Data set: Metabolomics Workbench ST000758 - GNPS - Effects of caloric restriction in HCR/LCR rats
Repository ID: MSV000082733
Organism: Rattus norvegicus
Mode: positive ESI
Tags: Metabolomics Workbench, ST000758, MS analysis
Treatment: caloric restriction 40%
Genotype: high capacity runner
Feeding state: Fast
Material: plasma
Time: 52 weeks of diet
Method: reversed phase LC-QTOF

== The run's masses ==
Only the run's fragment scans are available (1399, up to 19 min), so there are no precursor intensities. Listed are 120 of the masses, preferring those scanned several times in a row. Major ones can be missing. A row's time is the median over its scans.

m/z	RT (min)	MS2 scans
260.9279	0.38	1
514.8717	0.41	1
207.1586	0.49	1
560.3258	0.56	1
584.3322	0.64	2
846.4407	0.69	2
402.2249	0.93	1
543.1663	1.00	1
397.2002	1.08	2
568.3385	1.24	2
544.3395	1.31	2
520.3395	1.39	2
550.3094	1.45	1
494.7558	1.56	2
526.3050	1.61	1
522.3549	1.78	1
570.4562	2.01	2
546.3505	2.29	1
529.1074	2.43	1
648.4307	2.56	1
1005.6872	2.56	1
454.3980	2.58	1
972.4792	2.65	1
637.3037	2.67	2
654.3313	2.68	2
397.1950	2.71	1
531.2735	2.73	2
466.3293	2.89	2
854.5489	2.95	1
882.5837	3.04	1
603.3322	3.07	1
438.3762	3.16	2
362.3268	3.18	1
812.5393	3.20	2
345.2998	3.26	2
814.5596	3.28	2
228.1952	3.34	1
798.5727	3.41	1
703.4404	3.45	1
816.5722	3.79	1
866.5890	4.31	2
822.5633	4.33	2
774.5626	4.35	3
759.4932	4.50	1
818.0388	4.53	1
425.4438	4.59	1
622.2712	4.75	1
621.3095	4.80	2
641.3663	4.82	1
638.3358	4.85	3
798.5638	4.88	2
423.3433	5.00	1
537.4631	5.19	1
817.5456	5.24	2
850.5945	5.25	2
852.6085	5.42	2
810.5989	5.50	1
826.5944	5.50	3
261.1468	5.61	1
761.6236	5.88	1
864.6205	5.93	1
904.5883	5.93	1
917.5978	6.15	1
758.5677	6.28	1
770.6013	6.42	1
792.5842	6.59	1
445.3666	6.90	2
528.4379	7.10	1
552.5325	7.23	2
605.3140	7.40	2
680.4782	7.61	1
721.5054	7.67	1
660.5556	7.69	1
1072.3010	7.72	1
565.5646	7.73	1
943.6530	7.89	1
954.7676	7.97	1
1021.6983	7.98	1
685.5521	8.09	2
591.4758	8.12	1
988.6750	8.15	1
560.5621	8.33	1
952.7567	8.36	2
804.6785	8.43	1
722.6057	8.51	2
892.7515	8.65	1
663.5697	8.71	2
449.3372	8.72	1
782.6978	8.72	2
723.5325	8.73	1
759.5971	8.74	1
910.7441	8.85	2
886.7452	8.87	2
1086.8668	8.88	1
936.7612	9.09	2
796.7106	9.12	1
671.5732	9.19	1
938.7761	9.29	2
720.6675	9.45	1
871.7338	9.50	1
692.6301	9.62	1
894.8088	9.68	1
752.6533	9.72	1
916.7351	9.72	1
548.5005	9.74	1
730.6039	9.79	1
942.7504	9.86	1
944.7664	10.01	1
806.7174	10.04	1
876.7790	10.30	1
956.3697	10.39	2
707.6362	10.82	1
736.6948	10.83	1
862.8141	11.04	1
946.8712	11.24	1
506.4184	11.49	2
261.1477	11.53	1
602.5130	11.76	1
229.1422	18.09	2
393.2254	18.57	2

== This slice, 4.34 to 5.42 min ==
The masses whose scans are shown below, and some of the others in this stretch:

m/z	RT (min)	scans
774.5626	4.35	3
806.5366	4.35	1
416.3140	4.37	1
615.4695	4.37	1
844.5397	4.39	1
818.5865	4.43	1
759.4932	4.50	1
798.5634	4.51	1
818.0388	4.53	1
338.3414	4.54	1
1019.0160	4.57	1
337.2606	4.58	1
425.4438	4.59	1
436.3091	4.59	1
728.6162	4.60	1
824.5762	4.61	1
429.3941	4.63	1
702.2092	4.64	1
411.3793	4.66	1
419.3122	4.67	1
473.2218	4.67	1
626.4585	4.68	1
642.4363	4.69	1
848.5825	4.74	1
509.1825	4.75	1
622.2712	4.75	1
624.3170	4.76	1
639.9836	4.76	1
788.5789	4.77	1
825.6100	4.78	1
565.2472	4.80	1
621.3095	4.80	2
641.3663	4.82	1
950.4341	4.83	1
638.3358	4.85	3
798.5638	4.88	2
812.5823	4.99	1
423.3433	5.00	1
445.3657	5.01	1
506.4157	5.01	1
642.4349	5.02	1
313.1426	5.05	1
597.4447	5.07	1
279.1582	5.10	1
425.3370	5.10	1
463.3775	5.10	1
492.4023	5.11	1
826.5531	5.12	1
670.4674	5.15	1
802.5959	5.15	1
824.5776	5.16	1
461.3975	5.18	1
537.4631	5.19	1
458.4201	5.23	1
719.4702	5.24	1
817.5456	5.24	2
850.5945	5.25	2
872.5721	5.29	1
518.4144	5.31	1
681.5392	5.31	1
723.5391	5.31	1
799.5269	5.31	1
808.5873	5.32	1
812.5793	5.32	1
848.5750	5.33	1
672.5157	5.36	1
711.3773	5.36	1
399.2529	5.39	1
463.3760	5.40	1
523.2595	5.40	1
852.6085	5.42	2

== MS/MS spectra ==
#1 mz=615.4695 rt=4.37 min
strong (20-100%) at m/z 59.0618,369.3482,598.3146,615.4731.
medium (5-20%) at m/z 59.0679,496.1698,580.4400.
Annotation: Mass differences fit H2O + NH3 to 580.4400. Small ions: 59.0618 C2H7N2+.

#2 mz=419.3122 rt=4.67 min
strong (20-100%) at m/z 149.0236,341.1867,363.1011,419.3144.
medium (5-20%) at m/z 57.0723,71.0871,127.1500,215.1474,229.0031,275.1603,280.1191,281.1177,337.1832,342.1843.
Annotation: Tentative composition C26H43O4+.

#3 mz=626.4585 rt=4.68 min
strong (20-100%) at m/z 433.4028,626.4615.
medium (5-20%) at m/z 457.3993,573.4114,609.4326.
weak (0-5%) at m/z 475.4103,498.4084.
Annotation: Ion C35H64NO8+, likely [M+NH4]+ of C35H60O8; structure open.
Peak formulas, by exact mass:
- 626.4615 C35H64NO8+ (precursor)
- 609.4326 C35H61O8+
- 573.4114 C35H57O6+
- 433.4028 C29H53O2+
Possible structures for C35H60O8 [M+NH4]+ (probability):
- CCCCCCCCCCCCCCCCCCCCCCCc1cc(O)cc(OC2OC(C(=O)O)C(O)C(O)C2O)c1 (in silico): 14%
- CCCCCCCCCCCCCCCCCCCCCc1cc(OC)c(C)c(OC2OC(C(=O)O)C(O)C(O)C2O)c1 (in silico): 3%
- none of these: 83%

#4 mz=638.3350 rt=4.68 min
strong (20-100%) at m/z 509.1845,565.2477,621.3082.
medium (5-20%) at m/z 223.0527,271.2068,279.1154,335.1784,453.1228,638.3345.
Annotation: Tentative composition C33H54NO7P2+.
Peak formulas, by exact mass:
- 638.3345 C33H54NO7P2+ (precursor)
- 621.3082 C33H51O7P2+
- 565.2477 C29H43O7P2+
- 509.1845 C25H35O7P2+
- 453.1228 C21H27O7P2+
- 271.2068 C19H27O+
Possible structures for C33H50O7P2 [M+NH4]+ (probability):
- CC(C)(C)c1ccc(OP2OCC3(CO2)COP(=O)(Oc2ccc(C(C)(C)C)cc2C(C)(C)C)OC3)c(C(C)(C)C)c1: 39%
- none of these: 61%

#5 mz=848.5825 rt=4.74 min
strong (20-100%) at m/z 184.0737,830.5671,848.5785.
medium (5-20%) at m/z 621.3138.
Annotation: Probably PC 40:7;O, C48H82NO9P, as [M+H]+.
Peak formulas, by exact mass:
- 848.5785 C48H83NO9P+ (precursor)
- 830.5671 C48H81NO8P+
- 184.0737 C5H15NO4P+

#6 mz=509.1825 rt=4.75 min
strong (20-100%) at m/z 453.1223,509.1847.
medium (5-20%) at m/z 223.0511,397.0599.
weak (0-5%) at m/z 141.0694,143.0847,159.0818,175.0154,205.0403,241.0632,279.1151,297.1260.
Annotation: Reads as metal adduct ion.

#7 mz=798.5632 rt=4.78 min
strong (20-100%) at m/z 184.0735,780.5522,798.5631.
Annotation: Ion C44H81NO9P+, likely [M+H]+ of C44H80NO9P; structure open. Class: Glycerophospholipids.
Peak formulas, by exact mass:
- 798.5631 C44H81NO9P+ (precursor)
- 780.5522 C44H79NO8P+
- 184.0735 C5H15NO4P+

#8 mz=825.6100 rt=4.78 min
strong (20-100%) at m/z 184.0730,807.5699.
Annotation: Tentative composition C46H86N2O8P+. Another ion of the same compound would help confirm this.

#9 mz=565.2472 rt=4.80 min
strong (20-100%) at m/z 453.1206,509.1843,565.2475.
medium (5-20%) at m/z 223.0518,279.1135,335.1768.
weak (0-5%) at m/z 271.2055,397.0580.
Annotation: Tentative composition C29H43O7P2+.
Peak formulas, by exact mass:
- 565.2475 C29H43O7P2+ (precursor)
- 509.1843 C25H35O7P2+
- 453.1206 C21H27O7P2+
- 397.0580 C17H19O7P2+
- 271.2055 C19H27O+

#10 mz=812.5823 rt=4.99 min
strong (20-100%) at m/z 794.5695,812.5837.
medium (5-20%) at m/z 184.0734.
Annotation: Tentative composition C45H83NO9P+.
Peak formulas, by exact mass:
- 812.5837 C45H83NO9P+ (precursor)
- 794.5695 C45H81NO8P+
- 184.0734 C5H15NO4P+

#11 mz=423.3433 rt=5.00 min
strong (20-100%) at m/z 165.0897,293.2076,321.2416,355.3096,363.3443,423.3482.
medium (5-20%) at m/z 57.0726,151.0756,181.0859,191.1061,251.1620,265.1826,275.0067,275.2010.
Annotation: No annotation.

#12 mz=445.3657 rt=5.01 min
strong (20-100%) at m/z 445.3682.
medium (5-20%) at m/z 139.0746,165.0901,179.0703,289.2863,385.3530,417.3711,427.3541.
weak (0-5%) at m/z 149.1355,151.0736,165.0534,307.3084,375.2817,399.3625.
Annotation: Tentative composition C29H49O3+.

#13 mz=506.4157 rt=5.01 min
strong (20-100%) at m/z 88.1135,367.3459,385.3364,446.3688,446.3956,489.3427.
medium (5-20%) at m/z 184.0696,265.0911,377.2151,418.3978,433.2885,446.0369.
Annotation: Mass differences fit C2H4O2 to 446.3956. Small ions: 88.1135 C5H14N+.

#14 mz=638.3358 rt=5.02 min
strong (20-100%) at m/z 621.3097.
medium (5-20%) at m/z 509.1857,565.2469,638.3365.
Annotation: Tentative composition C33H54NO7P2+.
Peak formulas, by exact mass:
- 638.3365 C33H54NO7P2+ (precursor)
- 621.3097 C33H51O7P2+
- 565.2469 C29H43O7P2+
- 509.1857 C25H35O7P2+
Possible structures for C33H50O7P2 [M+NH4]+ (probability):
- CC(C)(C)c1ccc(OP2OCC3(CO2)COP(=O)(Oc2ccc(C(C)(C)C)cc2C(C)(C)C)OC3)c(C(C)(C)C)c1: 38%
- none of these: 62%

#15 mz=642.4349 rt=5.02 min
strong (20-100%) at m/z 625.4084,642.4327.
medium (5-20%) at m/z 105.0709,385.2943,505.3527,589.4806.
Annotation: Tentative composition C38H60NO7+.
Peak formulas, by exact mass:
- 642.4327 C38H60NO7+ (precursor)
- 625.4084 C38H57O7+
- 505.3527 C30H49O6+
- 385.2943 C22H41O5+
- 105.0709 C8H9+
Possible structures for C38H56O7 [M+NH4]+ (probability):
- CCCCCCCCCCCCCCCC(=O)OCC(O)C1OC(c2ccc(C)cc2)OC2COC(c3ccc(C)cc3)OC21 (in silico): 10%
- none of these: 90%

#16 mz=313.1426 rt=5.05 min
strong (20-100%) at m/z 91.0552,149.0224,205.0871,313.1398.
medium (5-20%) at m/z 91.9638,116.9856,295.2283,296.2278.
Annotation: Likely Benzyl butyl phthalate, CCCCOC(=O)c1ccccc1C(=O)OCc1ccccc1 or a close isomer (C19H20O4, [M+H]+).
Peak formulas, by exact mass:
- 205.0871 C12H13O3+
- 149.0224 C8H5O3+
- 91.0552 C7H7+
Possible structures for C19H20O4 [M+H]+ (probability):
- Benzyl butyl phthalate, CCCCOC(=O)c1ccccc1C(=O)OCc1ccccc1: 44%
- none of these: 56%

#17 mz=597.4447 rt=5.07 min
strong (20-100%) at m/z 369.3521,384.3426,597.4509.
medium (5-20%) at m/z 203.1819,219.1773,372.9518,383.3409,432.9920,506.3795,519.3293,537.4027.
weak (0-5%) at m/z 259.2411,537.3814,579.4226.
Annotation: Tentative composition C38H61O5+. Another ion of the same compound would help confirm this.
Peak formulas, by exact mass:
- 597.4509 C38H61O5+ (precursor)
- 369.3521 C27H45+
- 259.2411 C19H31+
- 203.1819 C15H23+

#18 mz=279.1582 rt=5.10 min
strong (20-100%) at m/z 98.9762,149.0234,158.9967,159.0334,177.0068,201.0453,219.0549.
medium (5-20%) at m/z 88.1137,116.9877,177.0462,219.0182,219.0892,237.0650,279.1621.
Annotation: Reads as calcium adduct ion (CaC10H27N2O4+).

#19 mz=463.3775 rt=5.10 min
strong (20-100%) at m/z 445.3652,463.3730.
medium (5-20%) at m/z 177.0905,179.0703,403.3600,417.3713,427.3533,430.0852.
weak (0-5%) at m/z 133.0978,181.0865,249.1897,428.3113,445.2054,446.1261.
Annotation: Mass differences fit C2H4O2 to 403.3600. Ranked ion formulas (unconfirmed): C29H51O4+, score 0.93. The first would be C29H50O4 as [M+H]+. Assuming C29H51O4+: assigned product ions: 445.3652 C29H49O3+, 417.3713 C28H49O2+, 403.3600 C27H47O2+, 181.0865 C10H13O3+, 179.0703 C10H11O3+, 177.0905 C11H13O2+.

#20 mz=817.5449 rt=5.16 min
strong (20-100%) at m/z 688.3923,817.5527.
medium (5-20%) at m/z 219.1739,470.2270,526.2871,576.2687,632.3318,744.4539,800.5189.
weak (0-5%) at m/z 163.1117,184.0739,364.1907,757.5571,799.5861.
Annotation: Tentative composition C48H73N4O7+. This scan alone may not settle the call.
Peak formulas, by exact mass:
- 817.5527 C48H73N4O7+ (precursor)
- 800.5189 C48H70N3O7+
- 744.4539 C44H62N3O7+
- 688.3923 C40H54N3O7+
- 632.3318 C36H46N3O7+
- 576.2687 C32H38N3O7+
- 470.2270 C25H32N3O6+
- 219.1739 C15H23O+
- 163.1117 C11H15O+

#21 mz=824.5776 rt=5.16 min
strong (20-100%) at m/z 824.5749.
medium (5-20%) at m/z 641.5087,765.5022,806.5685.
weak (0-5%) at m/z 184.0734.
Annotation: A weak lead: PC 38:5;O, C46H82NO9P, [M+H]+.
Peak formulas, by exact mass:
- 824.5749 C46H83NO9P+ (precursor)
- 806.5685 C46H81NO8P+
- 765.5022 C43H74O9P+
- 184.0734 C5H15NO4P+

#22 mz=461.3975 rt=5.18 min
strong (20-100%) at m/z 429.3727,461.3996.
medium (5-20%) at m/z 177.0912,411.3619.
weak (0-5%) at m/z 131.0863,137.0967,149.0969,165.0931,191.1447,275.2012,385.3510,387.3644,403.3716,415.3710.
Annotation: Ion C30H53O3+, likely [M+H]+ of C30H52O3; structure open.
Peak formulas, by exact mass:
- 461.3996 C30H53O3+ (precursor)
- 429.3727 C29H49O2+
- 411.3619 C29H47O+
- 387.3644 C27H47O+
- 385.3510 C27H45O+
- 275.2012 C18H27O2+
- 191.1447 C13H19O+
- 177.0912 C11H13O2+
- 165.0931 C10H13O2+
- 149.0969 C10H13O+
- 137.0967 C9H13O+
- 131.0863 C10H11+
Possible structures for C30H52O3 [M+H]+ (probability):
- COC12OC(C)(CCCC(C)CCCC(C)CCCC(C)C)CCC1=C(C)C(=O)C(C)=C2C: 23%
- COCc1c(C)c(C)c(O)c2c1OC(C)(CCCC(C)CCCC(C)CCCC(C)C)CC2: 11%
- COCc1c(C)c2c(c(C)c1O)CCC(C)(CCCC(C)CCCC(C)CCCC(C)C)O2: 6%
- COC1Cc2c(C)c(O)c(C)c(C)c2OC1(C)CCCC(C)CCCC(C)CCCC(C)C: 6%
- COC(C)(CCCC(C)CCCC(C)CCCC(C)C)CCC1=C(C)C(=O)C(C)=C(C)C1=O: 6%
- none of these: 48%

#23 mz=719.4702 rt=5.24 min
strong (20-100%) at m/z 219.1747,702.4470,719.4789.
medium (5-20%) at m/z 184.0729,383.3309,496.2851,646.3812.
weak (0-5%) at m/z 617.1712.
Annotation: Mass differences fit NH3 to 702.4470. Ranked ion formulas (unconfirmed): C42H63N4O6+, score 0.23; C35H67N4O11+, score 0.11.

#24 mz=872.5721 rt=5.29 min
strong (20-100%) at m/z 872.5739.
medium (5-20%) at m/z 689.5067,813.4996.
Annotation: Probably PC 40:6;O, C48H84NO9P, as [M+Na]+.
Peak formulas, by exact mass:
- 872.5739 C48H84NNaO9P+ (precursor)
- 813.4996 C45H75NaO9P+

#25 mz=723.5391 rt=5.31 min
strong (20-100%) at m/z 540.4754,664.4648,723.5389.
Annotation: A weak lead: SM 34:2;O2, C39H77N2O6P, [M+Na]+.
Peak formulas, by exact mass:
- 723.5389 C39H77N2NaO6P+ (precursor)
- 664.4648 C36H68NNaO6P+

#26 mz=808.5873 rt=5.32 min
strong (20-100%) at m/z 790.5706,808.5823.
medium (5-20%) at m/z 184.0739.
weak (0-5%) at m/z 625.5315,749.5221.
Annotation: Ion C46H83NO8P+, likely [M+H]+ of C46H82NO8P; structure open. Class: Glycerophospholipids.
Peak formulas, by exact mass:
- 808.5823 C46H83NO8P+ (precursor)
- 790.5706 C46H81NO7P+
- 184.0739 C5H15NO4P+

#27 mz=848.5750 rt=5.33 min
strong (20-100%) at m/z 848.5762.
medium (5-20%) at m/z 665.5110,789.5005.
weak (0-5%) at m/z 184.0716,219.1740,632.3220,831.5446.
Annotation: Probably PC 38:4;O, C46H84NO9P, as [M+Na]+.
Peak formulas, by exact mass:
- 848.5762 C46H84NNaO9P+ (precursor)
- 789.5005 C43H75NaO9P+

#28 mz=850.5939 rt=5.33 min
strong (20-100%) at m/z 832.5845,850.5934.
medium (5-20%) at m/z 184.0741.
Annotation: Comes out with scan 24, and together they fit one molecule, C48H84NO9P, as [M+Na]+ there and [M+H]+ here. A weak lead: PC 40:6;O, C48H84NO9P, [M+H]+.
Peak formulas, by exact mass:
- 850.5934 C48H85NO9P+ (precursor)
- 832.5845 C48H83NO8P+
- 184.0741 C5H15NO4P+

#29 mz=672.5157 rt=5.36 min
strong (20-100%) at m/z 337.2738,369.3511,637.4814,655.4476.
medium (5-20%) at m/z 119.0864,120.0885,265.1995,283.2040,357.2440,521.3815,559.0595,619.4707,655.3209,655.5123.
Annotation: Tentative composition C39H71NNaO6+. Another ion of the same compound would help confirm this.
Peak formulas, by exact mass:
- 265.1995 C13H29O5+
- 119.0864 C9H11+

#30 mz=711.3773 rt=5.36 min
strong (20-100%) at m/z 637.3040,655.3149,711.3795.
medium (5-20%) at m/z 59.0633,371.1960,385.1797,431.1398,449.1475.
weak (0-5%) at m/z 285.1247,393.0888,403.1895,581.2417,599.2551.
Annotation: Mass differences fit C4H8 to 655.3149.

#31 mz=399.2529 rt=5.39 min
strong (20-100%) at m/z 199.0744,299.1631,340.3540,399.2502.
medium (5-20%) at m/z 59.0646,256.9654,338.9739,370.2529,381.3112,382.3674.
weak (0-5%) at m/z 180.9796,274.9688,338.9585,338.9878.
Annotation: Tentative composition C18H40O7P+. This scan alone may not settle the call.

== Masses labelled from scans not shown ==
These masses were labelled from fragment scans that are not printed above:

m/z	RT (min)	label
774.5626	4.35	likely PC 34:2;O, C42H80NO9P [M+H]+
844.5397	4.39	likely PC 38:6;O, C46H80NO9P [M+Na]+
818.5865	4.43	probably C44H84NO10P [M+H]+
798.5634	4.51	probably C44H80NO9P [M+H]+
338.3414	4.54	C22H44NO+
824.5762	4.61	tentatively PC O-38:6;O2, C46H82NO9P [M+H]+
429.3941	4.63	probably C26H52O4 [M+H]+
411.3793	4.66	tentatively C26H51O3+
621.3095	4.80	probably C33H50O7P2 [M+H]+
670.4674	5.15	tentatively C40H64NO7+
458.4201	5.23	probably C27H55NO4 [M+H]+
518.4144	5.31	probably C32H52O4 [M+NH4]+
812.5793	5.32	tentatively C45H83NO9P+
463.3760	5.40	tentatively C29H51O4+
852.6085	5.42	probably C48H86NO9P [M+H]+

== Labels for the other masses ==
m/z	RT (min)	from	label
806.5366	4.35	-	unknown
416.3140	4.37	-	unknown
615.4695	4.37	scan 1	unknown
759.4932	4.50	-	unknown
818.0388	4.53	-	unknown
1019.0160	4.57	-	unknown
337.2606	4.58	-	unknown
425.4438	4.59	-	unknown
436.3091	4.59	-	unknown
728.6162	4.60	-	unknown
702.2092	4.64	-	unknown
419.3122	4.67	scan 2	tentatively C26H43O4+
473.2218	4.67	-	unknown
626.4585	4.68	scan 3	probably C35H60O8 [M+NH4]+
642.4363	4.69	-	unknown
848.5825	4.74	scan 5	likely PC 40:7;O, C48H82NO9P [M+H]+
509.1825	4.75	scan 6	probably a metal adduct ion
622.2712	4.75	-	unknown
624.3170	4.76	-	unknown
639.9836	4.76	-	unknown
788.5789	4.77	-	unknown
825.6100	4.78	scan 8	tentatively C46H86N2O8P+
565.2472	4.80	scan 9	tentatively C29H43O7P2+
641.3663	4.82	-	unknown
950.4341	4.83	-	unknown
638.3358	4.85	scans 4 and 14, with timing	probably [M+NH4]+ of the molecule that gives 621.3095 (C33H50O7P2)
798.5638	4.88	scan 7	probably C44H80NO9P [M+H]+
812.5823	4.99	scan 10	tentatively C45H83NO9P+
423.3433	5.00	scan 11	unknown
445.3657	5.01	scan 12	tentatively C29H49O3+
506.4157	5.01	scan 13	unknown
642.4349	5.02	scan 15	tentatively C38H60NO7+
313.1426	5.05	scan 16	likely Benzyl butyl phthalate or an isomer, C19H20O4 [M+H]+, usually a lab contaminant
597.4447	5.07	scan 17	tentatively C38H61O5+
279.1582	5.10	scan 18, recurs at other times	probably a calcium adduct ion (perhaps background, or a peak's tail)
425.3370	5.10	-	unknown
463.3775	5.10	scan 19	unknown
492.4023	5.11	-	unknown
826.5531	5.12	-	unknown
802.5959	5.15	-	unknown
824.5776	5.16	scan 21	tentatively PC 38:5;O, C46H82NO9P [M+H]+
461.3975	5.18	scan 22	probably C30H52O3 [M+H]+
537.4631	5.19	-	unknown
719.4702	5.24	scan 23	unknown
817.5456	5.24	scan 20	tentatively C48H73N4O7+
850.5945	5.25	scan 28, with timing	probably [M+H]+ of the molecule that gives 872.5721 (likely PC 40:6;O)
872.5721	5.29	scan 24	likely PC 40:6;O, C48H84NO9P [M+Na]+
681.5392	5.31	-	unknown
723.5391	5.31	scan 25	tentatively SM 34:2;O2, C39H77N2O6P [M+Na]+
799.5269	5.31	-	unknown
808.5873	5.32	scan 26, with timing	probably [M+H-H2O]+ of the molecule that gives 848.5750 (likely PC 38:4;O)
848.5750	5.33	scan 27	likely PC 38:4;O, C46H84NO9P [M+Na]+
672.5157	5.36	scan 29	tentatively C39H71NNaO6+
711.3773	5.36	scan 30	unknown
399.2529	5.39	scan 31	tentatively C18H40O7P+
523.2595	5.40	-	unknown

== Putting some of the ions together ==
- At 4.80 min, 2 masses probably come from one molecule, C33H50O7P2: 621.3095 [M+H]+ and 638.3358 [M+NH4]+.
- At 5.29 min, 2 masses probably come from one molecule, likely PC 40:6;O (C48H84NO9P): 872.5721 [M+Na]+ and 850.5945 [M+H]+.
- At 5.33 min, 2 masses probably come from one molecule, likely PC 38:4;O (C46H84NO9P): 848.5750 [M+Na]+ and 808.5873 [M+H-H2O]+.